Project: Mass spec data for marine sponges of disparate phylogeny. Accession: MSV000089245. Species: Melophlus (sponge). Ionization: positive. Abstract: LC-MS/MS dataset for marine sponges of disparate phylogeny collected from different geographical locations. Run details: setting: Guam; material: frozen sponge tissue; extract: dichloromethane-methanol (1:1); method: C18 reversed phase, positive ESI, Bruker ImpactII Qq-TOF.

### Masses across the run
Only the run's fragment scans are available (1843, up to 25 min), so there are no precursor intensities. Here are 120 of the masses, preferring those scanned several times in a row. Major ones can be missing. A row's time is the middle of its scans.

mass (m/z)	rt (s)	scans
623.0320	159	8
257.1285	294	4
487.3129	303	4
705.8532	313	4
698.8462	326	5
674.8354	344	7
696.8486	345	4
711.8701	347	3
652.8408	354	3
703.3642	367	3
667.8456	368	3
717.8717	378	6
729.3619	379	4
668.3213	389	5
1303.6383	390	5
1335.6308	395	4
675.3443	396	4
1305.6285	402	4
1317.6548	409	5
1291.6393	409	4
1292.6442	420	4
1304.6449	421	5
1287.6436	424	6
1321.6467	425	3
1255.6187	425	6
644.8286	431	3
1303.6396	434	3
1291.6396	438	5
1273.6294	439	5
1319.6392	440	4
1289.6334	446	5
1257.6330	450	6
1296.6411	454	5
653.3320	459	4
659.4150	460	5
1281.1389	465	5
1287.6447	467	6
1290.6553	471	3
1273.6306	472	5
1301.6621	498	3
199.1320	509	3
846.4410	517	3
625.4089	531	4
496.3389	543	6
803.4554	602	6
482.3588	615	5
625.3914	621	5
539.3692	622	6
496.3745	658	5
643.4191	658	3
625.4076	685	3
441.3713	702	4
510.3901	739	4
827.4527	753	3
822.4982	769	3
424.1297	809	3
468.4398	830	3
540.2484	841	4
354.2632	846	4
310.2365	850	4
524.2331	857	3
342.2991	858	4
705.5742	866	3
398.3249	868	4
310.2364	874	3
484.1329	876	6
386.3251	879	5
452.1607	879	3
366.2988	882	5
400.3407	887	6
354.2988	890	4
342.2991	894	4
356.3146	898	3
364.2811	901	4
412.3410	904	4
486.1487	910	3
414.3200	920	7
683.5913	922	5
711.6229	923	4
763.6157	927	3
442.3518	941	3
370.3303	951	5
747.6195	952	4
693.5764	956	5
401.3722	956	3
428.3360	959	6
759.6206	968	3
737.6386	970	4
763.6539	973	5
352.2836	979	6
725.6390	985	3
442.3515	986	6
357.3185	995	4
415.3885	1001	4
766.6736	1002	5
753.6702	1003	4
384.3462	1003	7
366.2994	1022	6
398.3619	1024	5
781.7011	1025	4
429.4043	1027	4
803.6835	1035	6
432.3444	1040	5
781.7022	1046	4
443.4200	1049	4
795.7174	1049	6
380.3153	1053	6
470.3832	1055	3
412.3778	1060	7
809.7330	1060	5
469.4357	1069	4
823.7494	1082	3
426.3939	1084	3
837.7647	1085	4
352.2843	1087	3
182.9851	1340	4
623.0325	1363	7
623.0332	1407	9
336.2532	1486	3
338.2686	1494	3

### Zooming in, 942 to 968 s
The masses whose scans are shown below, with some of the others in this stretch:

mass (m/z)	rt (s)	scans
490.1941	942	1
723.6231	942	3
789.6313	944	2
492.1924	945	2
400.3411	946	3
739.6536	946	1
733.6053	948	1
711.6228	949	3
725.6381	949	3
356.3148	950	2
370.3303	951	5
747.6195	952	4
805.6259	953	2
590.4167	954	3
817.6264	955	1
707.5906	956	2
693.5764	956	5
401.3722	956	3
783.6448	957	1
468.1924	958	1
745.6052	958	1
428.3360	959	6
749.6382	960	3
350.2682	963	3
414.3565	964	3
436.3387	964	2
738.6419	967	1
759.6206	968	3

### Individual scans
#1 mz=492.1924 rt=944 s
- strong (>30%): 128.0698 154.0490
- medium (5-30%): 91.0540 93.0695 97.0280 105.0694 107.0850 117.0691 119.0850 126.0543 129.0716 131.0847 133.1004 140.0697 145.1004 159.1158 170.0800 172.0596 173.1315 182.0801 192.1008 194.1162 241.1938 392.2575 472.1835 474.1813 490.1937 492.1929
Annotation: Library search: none. Tentative formulas, best first: C28H31NO5P+, score 0.22. By mass alone: 173.1315 C13H17+, 159.1158 C12H15+, 145.1004 C11H13+, 133.1004 C10H13+, 131.0847 C10H11+, 119.0850 C9H11+, 117.0691 C9H9+, 107.0850 C8H11+, 105.0694 C8H9+, 93.0695 C7H9+, 91.0540 C7H7+.

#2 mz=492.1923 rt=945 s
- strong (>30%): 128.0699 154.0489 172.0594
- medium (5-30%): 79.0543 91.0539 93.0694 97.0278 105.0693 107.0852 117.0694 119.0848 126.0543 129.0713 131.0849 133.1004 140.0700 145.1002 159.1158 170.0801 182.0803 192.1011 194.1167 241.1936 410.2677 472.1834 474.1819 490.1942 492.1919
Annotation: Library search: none. Tentative formulas, best first: C28H31NO5P+, score 0.17. By mass alone: 159.1158 C12H15+, 145.1002 C11H13+, 133.1004 C10H13+, 131.0849 C10H11+, 119.0848 C9H11+, 117.0694 C9H9+, 107.0852 C8H11+, 105.0693 C8H9+, 93.0694 C7H9+, 91.0539 C7H7+, 79.0543 C6H7+.

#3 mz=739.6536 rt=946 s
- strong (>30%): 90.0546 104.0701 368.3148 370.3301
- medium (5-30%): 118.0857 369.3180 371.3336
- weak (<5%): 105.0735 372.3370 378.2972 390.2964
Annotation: The ion is C44H87N2O6+.
Assigned peaks:
90.0546 C3H8NO2+
104.0701 C4H10NO2+
118.0857 C5H12NO2+
368.3148 C22H42NO3+
370.3301 C22H44NO3+

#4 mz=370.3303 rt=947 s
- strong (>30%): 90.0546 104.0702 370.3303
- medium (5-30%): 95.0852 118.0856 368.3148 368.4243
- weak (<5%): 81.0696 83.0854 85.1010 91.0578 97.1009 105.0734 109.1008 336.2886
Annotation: The ion is C22H44NO3+.
Assigned peaks:
90.0546 C3H8NO2+
95.0852 C7H11+
104.0702 C4H10NO2+
118.0856 C5H12NO2+
370.3303 precursor

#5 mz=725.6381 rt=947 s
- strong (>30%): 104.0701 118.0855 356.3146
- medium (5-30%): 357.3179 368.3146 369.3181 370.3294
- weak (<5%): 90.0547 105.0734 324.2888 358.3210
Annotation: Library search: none. Tentative formulas, best first: C43H85N2O6+, score 0.74. Assuming C43H85N2O6+: fragments: 370.3294 C22H44NO3+, 368.3146 C22H42NO3+, 356.3146 C21H42NO3+, 118.0855 C5H12NO2+, 104.0701 C4H10NO2+.

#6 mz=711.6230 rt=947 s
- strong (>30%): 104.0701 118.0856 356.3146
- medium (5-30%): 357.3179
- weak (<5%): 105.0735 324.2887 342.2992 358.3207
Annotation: Ion formula probably C42H83N2O6+.
Assigned peaks:
104.0701 C4H10NO2+
118.0856 C5H12NO2+
356.3146 C21H42NO3+

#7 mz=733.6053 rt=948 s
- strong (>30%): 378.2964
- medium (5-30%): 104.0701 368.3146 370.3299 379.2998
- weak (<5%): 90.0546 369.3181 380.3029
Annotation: Ion formula probably C42H82N2NaO6+. Another ion of the same compound would help confirm this.
Assigned peaks:
104.0701 C4H10NO2+
368.3146 C22H42NO3+
370.3299 C22H44NO3+
378.2964 C21H41NNaO3+

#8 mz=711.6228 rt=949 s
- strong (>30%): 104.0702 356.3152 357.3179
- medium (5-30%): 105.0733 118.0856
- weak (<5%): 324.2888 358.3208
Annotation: Ion formula probably C42H83N2O6+. Class: Carboxylic acids and derivatives.
Assigned peaks:
104.0702 C4H10NO2+
118.0856 C5H12NO2+
324.2888 C20H38NO2+
356.3152 C21H42NO3+

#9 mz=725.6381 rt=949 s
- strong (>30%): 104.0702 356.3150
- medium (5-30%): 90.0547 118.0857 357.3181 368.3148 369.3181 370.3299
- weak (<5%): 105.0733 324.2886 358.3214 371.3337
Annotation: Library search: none. Tentative formulas, best first: C43H85N2O6+, score 0.67. Assuming C43H85N2O6+: assigned ions: 370.3299 C22H44NO3+, 368.3148 C22H42NO3+, 356.3150 C21H42NO3+, 118.0857 C5H12NO2+, 104.0702 C4H10NO2+, 90.0547 C3H8NO2+.

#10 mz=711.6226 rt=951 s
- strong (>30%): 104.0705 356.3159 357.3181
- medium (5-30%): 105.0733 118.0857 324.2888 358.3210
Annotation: Ion formula probably C42H83N2O6+. Class: Carboxylic acids and derivatives.
Assigned peaks:
104.0705 C4H10NO2+
118.0857 C5H12NO2+
324.2888 C20H38NO2+
356.3159 C21H42NO3+

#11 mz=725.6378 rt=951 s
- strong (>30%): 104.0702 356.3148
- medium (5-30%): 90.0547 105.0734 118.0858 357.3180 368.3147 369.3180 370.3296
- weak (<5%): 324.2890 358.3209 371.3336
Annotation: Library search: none. Tentative formulas, best first: C43H85N2O6+, score 0.63. Assuming C43H85N2O6+: peaks explained: 370.3296 C22H44NO3+, 368.3147 C22H42NO3+, 356.3148 C21H42NO3+, 118.0858 C5H12NO2+, 104.0702 C4H10NO2+, 90.0547 C3H8NO2+.

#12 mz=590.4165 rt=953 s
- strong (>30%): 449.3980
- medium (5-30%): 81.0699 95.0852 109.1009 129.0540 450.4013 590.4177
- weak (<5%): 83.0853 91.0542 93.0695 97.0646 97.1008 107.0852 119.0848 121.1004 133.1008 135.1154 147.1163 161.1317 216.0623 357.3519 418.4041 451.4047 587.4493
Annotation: The ion is C31H61NO7P+. Class: Glycerophospholipids.
Assigned peaks:
81.0699 C6H9+
95.0852 C7H11+
109.1009 C8H13+
121.1004 C9H13+
129.0540 C6H9O3+
133.1008 C10H13+
449.3980 C29H53O3+
590.4177 precursor

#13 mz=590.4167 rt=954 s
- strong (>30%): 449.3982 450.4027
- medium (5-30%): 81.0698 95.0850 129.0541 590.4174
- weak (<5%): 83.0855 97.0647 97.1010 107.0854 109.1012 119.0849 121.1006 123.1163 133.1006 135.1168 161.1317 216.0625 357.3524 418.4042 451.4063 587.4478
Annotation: The ion is C31H61NO7P+. Class: Glycerophospholipids.
Assigned peaks:
81.0698 C6H9+
95.0850 C7H11+
109.1012 C8H13+
129.0541 C6H9O3+
133.1006 C10H13+
449.3982 C29H53O3+
590.4174 precursor

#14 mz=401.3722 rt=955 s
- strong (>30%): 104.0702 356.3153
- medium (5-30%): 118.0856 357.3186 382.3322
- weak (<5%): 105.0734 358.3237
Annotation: Ion formula probably C23H49N2O3+.
Assigned peaks:
104.0702 C4H10NO2+
118.0856 C5H12NO2+
356.3153 C21H42NO3+

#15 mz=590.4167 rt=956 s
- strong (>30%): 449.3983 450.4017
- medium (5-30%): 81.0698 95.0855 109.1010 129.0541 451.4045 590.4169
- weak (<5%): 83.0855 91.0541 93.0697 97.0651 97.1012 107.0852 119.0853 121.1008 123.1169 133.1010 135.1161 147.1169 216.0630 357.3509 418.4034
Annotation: The ion is C31H61NO7P+. Class: Glycerophospholipids.
Assigned peaks:
81.0698 C6H9+
83.0855 C6H11+
95.0855 C7H11+
109.1010 C8H13+
129.0541 C6H9O3+
133.1010 C10H13+
357.3509 C26H45+
449.3983 C29H53O3+
590.4169 precursor

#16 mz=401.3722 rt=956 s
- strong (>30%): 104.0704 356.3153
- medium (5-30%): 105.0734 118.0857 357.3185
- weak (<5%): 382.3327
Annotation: Ion formula probably C23H49N2O3+.
Assigned peaks:
104.0704 C4H10NO2+
118.0857 C5H12NO2+
356.3153 C21H42NO3+

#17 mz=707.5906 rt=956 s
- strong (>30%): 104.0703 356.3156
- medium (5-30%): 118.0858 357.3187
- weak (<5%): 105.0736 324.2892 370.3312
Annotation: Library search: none. Formula: undetermined. By mass alone: 118.0858 C5H12NO2+, 104.0703 C4H10NO2+.

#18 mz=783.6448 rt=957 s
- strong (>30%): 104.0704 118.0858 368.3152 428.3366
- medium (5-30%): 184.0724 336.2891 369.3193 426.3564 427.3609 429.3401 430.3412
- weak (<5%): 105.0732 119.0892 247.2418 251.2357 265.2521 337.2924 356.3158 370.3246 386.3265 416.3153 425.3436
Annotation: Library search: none. Formula: undetermined. By mass alone: 118.0858 C5H12NO2+, 104.0704 C4H10NO2+.

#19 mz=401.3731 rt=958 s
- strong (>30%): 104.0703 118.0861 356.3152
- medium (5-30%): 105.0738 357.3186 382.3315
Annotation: Ion formula probably C23H49N2O3+.
Assigned peaks:
104.0703 C4H10NO2+
118.0861 C5H12NO2+
356.3152 C21H42NO3+

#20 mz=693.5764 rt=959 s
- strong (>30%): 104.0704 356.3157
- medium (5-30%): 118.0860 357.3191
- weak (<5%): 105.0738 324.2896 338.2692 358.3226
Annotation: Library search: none. Tentative formulas, best first: C41H77N2O6+, score 0.26. By mass alone: 118.0860 C5H12NO2+, 104.0704 C4H10NO2+.

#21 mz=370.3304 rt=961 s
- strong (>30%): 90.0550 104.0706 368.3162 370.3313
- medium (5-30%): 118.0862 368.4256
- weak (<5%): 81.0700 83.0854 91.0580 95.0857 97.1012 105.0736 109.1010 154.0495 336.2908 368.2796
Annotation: Likely formula C22H43NO3 ([M+H]+, ion C22H44NO3+).
Assigned peaks:
90.0550 C3H8NO2+
104.0706 C4H10NO2+
118.0862 C5H12NO2+
370.3313 precursor

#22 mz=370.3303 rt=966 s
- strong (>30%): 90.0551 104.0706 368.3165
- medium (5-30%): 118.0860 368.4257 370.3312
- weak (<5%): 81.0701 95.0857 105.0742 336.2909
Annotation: Likely formula C22H43NO3 ([M+H]+, ion C22H44NO3+).
Assigned peaks:
90.0551 C3H8NO2+
104.0706 C4H10NO2+
118.0860 C5H12NO2+
370.3312 precursor

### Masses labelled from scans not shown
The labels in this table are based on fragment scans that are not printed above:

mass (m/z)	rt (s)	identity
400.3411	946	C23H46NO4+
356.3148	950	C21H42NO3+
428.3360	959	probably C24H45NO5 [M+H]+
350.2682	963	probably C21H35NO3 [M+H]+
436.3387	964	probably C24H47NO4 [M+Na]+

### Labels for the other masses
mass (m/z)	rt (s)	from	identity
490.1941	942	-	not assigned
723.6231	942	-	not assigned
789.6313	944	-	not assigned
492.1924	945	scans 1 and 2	not assigned
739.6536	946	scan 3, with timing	probably [2M+H]+ of the molecule that gives 370.3303 (C22H43NO3)
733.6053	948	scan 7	tentatively C42H82N2NaO6+
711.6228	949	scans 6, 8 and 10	tentatively C42H83N2O6+
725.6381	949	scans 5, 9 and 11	not assigned
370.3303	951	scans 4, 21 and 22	probably C22H43NO3 [M+H]+
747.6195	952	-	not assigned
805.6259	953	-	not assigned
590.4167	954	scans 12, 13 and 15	C31H61NO7P+
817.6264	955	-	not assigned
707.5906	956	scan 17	not assigned
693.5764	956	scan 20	not assigned
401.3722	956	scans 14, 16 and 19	tentatively C23H49N2O3+
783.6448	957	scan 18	not assigned
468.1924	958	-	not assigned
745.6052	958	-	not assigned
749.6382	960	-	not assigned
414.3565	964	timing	probably [M+H]+ of the molecule that gives 436.3387 (C24H47NO4)
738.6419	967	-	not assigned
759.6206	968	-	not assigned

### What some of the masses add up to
- At 951 s, 2 masses probably come from one molecule, C22H43NO3: 370.3303 [M+H]+ and 739.6536 [2M+H]+.
- At 964 s, 2 masses probably come from one molecule, C24H47NO4: 436.3387 [M+Na]+ and 414.3565 [M+H]+.